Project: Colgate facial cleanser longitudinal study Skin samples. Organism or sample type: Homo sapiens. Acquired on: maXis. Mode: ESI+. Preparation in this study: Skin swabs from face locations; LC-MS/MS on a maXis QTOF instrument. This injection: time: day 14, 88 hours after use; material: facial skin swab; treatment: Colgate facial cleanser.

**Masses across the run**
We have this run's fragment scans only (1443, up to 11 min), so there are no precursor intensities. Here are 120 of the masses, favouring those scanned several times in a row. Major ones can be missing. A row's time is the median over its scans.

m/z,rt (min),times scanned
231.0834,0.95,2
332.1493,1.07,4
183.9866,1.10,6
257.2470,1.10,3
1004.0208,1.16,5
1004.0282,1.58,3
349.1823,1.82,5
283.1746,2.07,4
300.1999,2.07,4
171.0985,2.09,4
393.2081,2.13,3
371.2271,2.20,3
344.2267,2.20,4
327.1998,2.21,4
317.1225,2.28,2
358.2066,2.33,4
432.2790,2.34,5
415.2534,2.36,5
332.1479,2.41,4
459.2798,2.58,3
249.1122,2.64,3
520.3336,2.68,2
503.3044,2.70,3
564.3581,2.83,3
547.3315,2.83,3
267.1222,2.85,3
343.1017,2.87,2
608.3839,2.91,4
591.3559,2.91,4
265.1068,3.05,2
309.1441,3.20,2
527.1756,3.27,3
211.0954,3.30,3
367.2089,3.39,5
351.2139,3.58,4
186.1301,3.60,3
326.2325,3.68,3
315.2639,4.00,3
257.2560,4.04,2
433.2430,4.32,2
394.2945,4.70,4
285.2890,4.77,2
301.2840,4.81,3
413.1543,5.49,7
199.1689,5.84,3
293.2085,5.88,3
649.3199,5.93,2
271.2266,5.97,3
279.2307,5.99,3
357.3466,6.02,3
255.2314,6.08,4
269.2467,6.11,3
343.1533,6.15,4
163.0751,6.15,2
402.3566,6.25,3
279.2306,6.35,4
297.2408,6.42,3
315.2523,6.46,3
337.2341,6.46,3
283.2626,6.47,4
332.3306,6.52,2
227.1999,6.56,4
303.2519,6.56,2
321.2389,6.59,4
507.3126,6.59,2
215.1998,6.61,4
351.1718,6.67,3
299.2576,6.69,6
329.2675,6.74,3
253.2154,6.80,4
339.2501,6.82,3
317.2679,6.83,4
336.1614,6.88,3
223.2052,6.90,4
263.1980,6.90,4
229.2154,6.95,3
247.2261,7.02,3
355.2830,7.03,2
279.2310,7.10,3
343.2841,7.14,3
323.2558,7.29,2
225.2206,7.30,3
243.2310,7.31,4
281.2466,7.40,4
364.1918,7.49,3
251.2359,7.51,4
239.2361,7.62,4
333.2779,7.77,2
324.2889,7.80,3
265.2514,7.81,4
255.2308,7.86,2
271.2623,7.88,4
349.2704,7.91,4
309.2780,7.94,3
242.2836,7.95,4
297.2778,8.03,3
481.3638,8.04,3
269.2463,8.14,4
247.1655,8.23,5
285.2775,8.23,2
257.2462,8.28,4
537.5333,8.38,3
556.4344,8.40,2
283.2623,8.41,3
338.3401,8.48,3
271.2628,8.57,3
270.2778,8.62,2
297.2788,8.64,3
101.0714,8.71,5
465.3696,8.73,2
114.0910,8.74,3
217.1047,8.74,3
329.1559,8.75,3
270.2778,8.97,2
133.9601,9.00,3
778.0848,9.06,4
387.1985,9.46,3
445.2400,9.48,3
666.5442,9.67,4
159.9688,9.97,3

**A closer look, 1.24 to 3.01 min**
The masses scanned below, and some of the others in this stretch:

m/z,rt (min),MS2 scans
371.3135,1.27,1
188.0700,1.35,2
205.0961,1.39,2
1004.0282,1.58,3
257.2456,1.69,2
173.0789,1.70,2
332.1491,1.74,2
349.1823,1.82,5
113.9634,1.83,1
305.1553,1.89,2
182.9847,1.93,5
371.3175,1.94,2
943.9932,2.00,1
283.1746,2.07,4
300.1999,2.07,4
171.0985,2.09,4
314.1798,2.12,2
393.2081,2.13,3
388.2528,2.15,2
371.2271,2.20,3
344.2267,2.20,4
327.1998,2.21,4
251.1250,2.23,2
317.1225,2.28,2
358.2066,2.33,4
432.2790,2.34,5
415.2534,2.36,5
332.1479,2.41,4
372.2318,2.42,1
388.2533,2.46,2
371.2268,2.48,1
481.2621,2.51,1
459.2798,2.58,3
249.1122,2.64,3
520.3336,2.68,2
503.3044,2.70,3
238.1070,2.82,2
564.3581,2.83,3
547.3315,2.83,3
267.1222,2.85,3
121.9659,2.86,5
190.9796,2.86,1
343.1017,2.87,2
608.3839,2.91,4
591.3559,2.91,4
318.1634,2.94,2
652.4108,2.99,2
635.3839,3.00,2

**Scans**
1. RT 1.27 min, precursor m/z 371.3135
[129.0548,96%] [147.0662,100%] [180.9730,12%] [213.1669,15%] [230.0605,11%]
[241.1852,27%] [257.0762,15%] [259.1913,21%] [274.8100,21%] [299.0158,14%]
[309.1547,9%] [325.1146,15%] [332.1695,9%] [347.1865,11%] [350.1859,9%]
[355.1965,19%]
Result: Composition C22H43O4+; not identified further.
Peak assignments:
- 259.1913 C14H27O4+ (loss of C8H16)
- 147.0662 C6H11O4+
- 129.0548 C6H9O3+

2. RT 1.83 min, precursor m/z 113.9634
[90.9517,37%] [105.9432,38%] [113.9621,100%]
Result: Reads as inorganic or metal-containing ion.

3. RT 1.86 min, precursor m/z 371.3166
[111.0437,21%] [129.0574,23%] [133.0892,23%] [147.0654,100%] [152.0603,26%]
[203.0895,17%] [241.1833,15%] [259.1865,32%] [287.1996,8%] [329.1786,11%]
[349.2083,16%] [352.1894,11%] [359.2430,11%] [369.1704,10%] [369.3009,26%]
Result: Tentative composition C22H43O4+. Some main peaks are unassigned, so the spectrum may be mixed.

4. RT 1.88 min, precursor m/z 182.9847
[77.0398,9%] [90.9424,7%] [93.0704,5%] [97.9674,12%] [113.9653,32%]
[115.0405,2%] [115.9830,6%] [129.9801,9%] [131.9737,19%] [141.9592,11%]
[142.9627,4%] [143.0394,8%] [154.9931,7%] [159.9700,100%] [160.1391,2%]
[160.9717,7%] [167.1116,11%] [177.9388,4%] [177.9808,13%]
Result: Reads as inorganic or metal-containing ion.

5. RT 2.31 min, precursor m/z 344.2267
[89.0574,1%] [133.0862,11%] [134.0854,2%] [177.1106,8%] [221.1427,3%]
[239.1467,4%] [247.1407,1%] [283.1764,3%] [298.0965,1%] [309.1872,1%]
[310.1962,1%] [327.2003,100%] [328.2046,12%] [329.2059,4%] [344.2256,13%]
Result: [M+NH4]+ of C14H30O8: heptaethylene glycol, OCCOCCOCCOCCOCCOCCOCCO. Likely class: Organooxygen compounds.
Structure candidates for C14H30O8 [M+NH4]+, most likely first:
- heptaethylene glycol, OCCOCCOCCOCCOCCOCCOCCO 97%
- none of these 3%
Peak assignments:
- 344.2256 precursor
- 327.2003 C14H31O8+ (loss of NH3)
- 177.1106 C8H17O4+
- 133.0862 C6H13O3+

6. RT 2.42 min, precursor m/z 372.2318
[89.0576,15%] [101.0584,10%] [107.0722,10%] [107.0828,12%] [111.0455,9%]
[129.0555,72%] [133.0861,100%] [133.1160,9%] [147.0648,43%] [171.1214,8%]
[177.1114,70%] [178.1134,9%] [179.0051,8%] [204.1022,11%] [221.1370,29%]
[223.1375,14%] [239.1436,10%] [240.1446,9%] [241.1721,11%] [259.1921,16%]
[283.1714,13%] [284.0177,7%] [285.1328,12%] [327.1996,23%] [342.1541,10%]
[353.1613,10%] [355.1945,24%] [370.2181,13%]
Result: Tentative composition C16H35O9+. What was isolated is the M+1 isotope of that ion.

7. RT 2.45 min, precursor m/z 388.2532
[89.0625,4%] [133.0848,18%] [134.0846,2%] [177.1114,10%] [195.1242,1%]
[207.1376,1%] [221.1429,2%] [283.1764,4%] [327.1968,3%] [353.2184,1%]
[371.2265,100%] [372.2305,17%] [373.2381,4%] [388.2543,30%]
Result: Likely Octaethylene glycol, OCCOCCOCCOCCOCCOCCOCCOCCO (C16H34O9, [M+NH4]+). Likely class: Organooxygen compounds.
Structure candidates for C16H34O9 [M+NH4]+, most likely first:
- Octaethylene glycol, OCCOCCOCCOCCOCCOCCOCCOCCO 89%
- none of these 11%
Peak assignments:
- 388.2543 precursor
- 371.2265 C16H35O9+ (loss of NH3)
- 283.1764 C12H27O7+ (loss of C4H11NO2)
- 177.1114 C8H17O4+
- 133.0848 C6H13O3+

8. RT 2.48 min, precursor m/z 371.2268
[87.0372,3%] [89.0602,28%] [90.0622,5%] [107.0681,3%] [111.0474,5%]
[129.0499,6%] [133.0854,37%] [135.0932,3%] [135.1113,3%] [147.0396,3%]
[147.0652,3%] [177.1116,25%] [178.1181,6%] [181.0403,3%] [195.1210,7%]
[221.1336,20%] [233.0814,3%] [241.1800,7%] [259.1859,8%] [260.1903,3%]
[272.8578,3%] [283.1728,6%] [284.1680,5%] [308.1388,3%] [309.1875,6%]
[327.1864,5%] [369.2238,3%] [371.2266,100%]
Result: Comes out with scan 7, and the two masses fit one molecule, C16H34O9, as [M+NH4]+ there and [M+H]+ here. The ion is then C16H35O9+.
Peak assignments:
- 283.1728 C12H27O7+ (loss of C4H8O2)
- 241.1800 C14H25O3+
- 195.1210 C8H19O5+ (loss of C8H16O4)
- 177.1116 C8H17O4+ (loss of C8H18O5)
- 147.0652 C6H11O4+
- 133.0854 C6H13O3+
- 89.0602 C4H9O2+

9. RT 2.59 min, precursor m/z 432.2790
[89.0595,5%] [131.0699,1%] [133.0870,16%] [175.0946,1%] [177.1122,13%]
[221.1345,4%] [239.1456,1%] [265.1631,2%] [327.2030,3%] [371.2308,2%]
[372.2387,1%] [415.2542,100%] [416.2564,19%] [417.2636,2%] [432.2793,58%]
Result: Likely Nonaethylene glycol, OCCOCCOCCOCCOCCOCCOCCOCCOCCO (C18H38O10, [M+NH4]+). Likely class: Organooxygen compounds.
Structure candidates for C18H38O10 [M+NH4]+, most likely first:
- Nonaethylene glycol, OCCOCCOCCOCCOCCOCCOCCOCCOCCO 87%
- none of these 13%
Peak assignments:
- 432.2793 precursor
- 415.2542 C18H39O10+ (loss of NH3)
- 177.1122 C8H17O4+
- 133.0870 C6H13O3+
- 89.0595 C4H9O2+

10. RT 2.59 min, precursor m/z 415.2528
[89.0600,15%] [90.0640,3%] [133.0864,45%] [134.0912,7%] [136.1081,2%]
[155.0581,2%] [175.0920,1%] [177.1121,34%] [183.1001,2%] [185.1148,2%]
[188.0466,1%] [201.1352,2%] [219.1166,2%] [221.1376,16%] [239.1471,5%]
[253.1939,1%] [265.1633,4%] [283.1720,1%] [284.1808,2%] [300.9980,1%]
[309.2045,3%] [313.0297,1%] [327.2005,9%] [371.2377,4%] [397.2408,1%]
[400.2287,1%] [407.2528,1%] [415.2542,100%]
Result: Elutes with scan 9, and together they fit one molecule, C18H38O10, as [M+NH4]+ there and [M+H]+ here. [M+H]+ of C18H38O10. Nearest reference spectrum Nonaethylene glycol, OCCOCCOCCOCCOCCOCCOCCOCCOCCO; the fit is partial, so an isomer is as likely. Belongs to Organic oxygen compounds / Organooxygen compounds.
Peak assignments:
- 415.2542 precursor
- 397.2408 C18H37O9+ (loss of H2O)
- 327.2005 C14H31O8+ (loss of C4H8O2)
- 265.1633 C12H25O6+ (loss of C6H14O4)
- 239.1471 C10H23O6+ (loss of C8H16O4)
- 221.1376 C10H21O5+ (loss of C8H18O5)
- 177.1121 C8H17O4+
- 133.0864 C6H13O3+
- 89.0600 C4H9O2+

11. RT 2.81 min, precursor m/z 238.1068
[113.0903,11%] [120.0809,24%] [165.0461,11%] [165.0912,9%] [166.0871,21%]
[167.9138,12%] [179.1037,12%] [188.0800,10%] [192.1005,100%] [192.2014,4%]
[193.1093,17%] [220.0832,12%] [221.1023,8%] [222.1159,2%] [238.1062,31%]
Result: [M+H]+ of C12H15NO4; a weak lead is N-lactoyl-phenylalanine, CC(O)C(=O)NC(Cc1ccccc1)C(=O)O or something close to it. Likely class: Carboxylic acids and derivatives. This scan alone may not settle the call.
Structure candidates for C12H15NO4 [M+H]+, most likely first:
- N-lactoyl-phenylalanine, CC(O)C(=O)NC(Cc1ccccc1)C(=O)O 17%
- none of these 83%
Peak assignments:
- 238.1062 precursor
- 192.1005 C11H14NO2+ (loss of CH2O2)
- 166.0871 C9H12NO2+ (loss of C3H4O2)
- 165.0912 C10H13O2+ (loss of C2H3NO2)
- 120.0809 C8H10N+ (loss of C4H6O4)

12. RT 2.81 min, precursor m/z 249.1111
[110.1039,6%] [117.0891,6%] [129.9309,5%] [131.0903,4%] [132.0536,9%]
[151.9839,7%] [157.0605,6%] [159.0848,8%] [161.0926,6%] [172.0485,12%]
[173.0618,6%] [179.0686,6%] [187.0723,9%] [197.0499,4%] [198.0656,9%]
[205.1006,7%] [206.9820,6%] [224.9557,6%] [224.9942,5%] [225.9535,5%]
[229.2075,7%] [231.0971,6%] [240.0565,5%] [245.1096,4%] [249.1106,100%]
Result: Composition C14H17O4+; not identified further. This scan alone may not settle the call.

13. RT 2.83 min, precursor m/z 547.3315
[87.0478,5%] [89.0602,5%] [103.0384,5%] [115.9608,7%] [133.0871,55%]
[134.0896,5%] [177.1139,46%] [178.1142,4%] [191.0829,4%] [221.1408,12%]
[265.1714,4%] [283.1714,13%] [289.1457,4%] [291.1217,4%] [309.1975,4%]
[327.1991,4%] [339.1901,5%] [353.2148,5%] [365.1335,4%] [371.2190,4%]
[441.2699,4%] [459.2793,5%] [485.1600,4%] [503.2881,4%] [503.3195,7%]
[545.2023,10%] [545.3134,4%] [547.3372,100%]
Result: Small ions: 103.0384 C4H7O3+, 89.0602 C4H9O2+.

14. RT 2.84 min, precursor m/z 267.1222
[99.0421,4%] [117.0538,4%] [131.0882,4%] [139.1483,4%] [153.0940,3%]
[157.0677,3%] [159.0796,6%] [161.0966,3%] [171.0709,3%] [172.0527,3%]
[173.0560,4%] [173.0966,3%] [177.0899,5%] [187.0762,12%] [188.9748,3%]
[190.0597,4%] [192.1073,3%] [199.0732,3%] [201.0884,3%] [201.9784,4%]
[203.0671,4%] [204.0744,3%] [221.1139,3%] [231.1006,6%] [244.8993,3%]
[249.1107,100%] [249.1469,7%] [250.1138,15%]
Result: C14H19O5+; most likely C14H18O5 as [M+H]+. No structure assigned.
Peak assignments:
- 249.1107 C14H17O4+ (loss of H2O)
- 231.1006 C14H15O3+ (loss of 2 H2O)
- 187.0762 C12H11O2+
- 177.0899 C11H13O2+ (loss of C3H6O3)
- 159.0796 C11H11O+ (loss of C3H8O4)
- 117.0538 C5H9O3+ (loss of C9H10O2)

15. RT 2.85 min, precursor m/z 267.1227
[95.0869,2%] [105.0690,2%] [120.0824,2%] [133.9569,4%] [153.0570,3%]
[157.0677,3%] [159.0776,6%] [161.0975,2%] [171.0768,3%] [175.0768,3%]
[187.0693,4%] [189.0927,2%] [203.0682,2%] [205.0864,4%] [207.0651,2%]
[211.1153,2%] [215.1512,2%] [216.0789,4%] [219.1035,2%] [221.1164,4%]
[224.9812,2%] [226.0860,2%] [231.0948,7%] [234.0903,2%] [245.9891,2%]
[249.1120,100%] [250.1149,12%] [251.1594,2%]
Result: Tentative composition C14H19O5+. This scan alone may not settle the call.
Peak assignments:
- 249.1120 C14H17O4+ (loss of H2O)

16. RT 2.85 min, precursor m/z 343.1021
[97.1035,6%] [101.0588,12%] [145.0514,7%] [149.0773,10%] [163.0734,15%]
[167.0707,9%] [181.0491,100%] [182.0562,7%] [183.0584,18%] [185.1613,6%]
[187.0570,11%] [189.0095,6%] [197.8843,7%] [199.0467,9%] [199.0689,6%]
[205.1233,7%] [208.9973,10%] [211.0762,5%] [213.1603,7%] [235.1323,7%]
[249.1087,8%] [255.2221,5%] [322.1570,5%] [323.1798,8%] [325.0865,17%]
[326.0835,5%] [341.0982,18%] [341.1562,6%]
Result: C15H19O9+; most likely C15H18O9 as [M+H]+. No structure assigned. This scan alone may not settle the call.
Peak assignments:
- 211.0762 C14H11O2+
- 181.0491 C9H9O4+ (loss of C6H10O5)
- 167.0707 C9H11O3+ (loss of C6H8O6)
- 101.0588 C5H9O2+

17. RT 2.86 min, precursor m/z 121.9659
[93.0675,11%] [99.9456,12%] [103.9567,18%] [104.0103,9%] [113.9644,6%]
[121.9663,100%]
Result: Reads as inorganic or metal-containing ion.

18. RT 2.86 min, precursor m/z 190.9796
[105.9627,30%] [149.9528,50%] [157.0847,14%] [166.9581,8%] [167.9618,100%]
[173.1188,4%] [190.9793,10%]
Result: Reads as inorganic or metal-containing ion.

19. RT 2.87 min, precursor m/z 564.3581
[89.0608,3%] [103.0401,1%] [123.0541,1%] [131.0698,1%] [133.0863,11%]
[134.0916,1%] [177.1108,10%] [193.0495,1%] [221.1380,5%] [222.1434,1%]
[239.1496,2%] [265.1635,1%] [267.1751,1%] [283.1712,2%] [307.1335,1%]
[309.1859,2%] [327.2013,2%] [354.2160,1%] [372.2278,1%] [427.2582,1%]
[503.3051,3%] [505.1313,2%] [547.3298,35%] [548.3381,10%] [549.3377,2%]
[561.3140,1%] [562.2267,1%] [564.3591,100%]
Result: Likely dodecaethylene glycol, OCCOCCOCCOCCOCCOCCOCCOCCOCCOCCOCCOCCO (C24H50O13, [M+NH4]+). Likely class: Organooxygen compounds.
Structure candidates for C24H50O13 [M+NH4]+, most likely first:
- dodecaethylene glycol, OCCOCCOCCOCCOCCOCCOCCOCCOCCOCCOCCOCCO 81%
- none of these 19%
Peak assignments:
- 547.3298 C24H51O13+ (loss of NH3)
- 503.3051 C22H47O12+ (loss of C2H7NO)
- 327.2013 C14H31O8+
- 309.1859 C21H25O2+
- 283.1712 C19H23O2+
- 239.1496 C10H23O6+
- 221.1380 C10H21O5+
- 177.1108 C8H17O4+
- 133.0863 C6H13O3+
- 131.0698 C6H11O3+
- 89.0608 C4H9O2+

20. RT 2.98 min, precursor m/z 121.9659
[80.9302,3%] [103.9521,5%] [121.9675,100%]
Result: Reads as iron adduct ion (FeC2H5NNa+). This scan alone may not settle the call.

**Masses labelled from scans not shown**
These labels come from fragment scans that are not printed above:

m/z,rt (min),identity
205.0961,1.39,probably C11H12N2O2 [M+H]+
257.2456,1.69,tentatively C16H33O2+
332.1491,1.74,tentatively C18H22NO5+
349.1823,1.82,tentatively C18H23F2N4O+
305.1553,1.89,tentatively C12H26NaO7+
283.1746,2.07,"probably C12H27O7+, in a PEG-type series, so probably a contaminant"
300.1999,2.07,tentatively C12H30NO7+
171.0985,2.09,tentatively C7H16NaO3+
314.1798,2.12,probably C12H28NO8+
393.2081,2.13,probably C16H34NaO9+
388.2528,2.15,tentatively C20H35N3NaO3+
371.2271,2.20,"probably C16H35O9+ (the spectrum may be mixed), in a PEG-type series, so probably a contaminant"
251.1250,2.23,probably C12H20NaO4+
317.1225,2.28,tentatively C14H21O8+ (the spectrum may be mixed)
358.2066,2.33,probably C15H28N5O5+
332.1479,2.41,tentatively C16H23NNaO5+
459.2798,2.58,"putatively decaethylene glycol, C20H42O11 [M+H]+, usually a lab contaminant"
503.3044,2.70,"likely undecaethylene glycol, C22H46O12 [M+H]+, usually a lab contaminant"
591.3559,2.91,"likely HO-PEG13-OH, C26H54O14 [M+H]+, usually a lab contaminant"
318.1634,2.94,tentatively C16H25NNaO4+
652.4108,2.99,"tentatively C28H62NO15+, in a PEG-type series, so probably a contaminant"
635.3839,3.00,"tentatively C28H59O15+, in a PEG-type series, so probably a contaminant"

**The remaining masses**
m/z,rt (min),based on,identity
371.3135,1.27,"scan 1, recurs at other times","C22H43O4+ (perhaps background, or a peak's tail)"
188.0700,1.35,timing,probably [M+H-NH3]+ of the molecule that gives 205.0961 (C11H12N2O2)
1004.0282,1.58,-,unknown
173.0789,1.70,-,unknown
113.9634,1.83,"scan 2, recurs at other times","probably an inorganic or metal-containing ion (perhaps background, or a peak's tail)"
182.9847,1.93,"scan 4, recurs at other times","probably an inorganic or metal-containing ion (perhaps background, or a peak's tail)"
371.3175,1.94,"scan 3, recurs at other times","tentatively C22H43O4+ (the spectrum may be mixed) (perhaps background, or a peak's tail)"
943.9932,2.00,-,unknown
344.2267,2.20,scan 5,"heptaethylene glycol, C14H30O8 [M+NH4]+, usually a lab contaminant"
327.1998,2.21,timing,"probably [M+H]+ of the molecule that gives 344.2267 (heptaethylene glycol), usually a lab contaminant"
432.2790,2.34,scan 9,"likely Nonaethylene glycol, C18H38O10 [M+NH4]+, usually a lab contaminant"
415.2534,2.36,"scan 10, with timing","probably [M+H]+ of the molecule that gives 432.2790 (likely Nonaethylene glycol), usually a lab contaminant"
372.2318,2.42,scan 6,perhaps an isotope peak of C16H35O9+
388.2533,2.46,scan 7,"likely Octaethylene glycol, C16H34O9 [M+NH4]+, usually a lab contaminant"
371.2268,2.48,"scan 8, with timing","probably [M+H]+ of the molecule that gives 388.2533 (likely Octaethylene glycol), usually a lab contaminant"
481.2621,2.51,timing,"probably [M+Na]+ of the molecule that gives 459.2798 (putatively decaethylene glycol), usually a lab contaminant"
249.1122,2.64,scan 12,probably C14H17O4+
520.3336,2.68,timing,"probably [M+NH4]+ of the molecule that gives 503.3044 (likely undecaethylene glycol), usually a lab contaminant"
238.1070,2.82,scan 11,"tentatively N-lactoyl-phenylalanine or an isomer, C12H15NO4 [M+H]+"
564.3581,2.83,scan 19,"likely dodecaethylene glycol, C24H50O13 [M+NH4]+, usually a lab contaminant"
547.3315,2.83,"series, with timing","probably [M+H]+ of the molecule that gives 564.3581 (likely dodecaethylene glycol), usually a lab contaminant"
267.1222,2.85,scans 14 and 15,probably C14H18O5 [M+H]+
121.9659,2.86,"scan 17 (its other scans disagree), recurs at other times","probably an inorganic or metal-containing ion (perhaps background, or a peak's tail)"
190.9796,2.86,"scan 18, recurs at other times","probably an inorganic or metal-containing ion (perhaps background, or a peak's tail)"
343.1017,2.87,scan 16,probably C15H18O9 [M+H]+
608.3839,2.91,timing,"probably [M+NH4]+ of the molecule that gives 591.3559 (likely HO-PEG13-OH), usually a lab contaminant"

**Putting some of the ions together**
- At 1.39 min, 2 masses probably come from one molecule, C11H12N2O2: 205.0961 [M+H]+ and 188.0700 [M+H-NH3]+.
- At 2.20 min, 2 masses probably come from one molecule, heptaethylene glycol (C14H30O8), usually a lab contaminant: 344.2267 [M+NH4]+ and 327.1998 [M+H]+.
- At 2.34 min, 2 masses probably come from one molecule, likely Nonaethylene glycol (C18H38O10), usually a lab contaminant: 432.2790 [M+NH4]+ and 415.2534 [M+H]+.
- At 2.46 min, 2 masses probably come from one molecule, likely Octaethylene glycol (C16H34O9), usually a lab contaminant: 388.2533 [M+NH4]+ and 371.2268 [M+H]+.
- At 2.58 min, 2 masses probably come from one molecule, putatively decaethylene glycol (C20H42O11), usually a lab contaminant: 459.2798 [M+H]+ and 481.2621 [M+Na]+.
- At 2.70 min, 2 masses probably come from one molecule, likely undecaethylene glycol (C22H46O12), usually a lab contaminant: 503.3044 [M+H]+ and 520.3336 [M+NH4]+.
- At 2.83 min, 2 masses probably come from one molecule, likely dodecaethylene glycol (C24H50O13), usually a lab contaminant: 564.3581 [M+NH4]+ and 547.3315 [M+H]+.
- At 2.91 min, 2 masses probably come from one molecule, likely HO-PEG13-OH (C26H54O14), usually a lab contaminant: 591.3559 [M+H]+ and 608.3839 [M+NH4]+.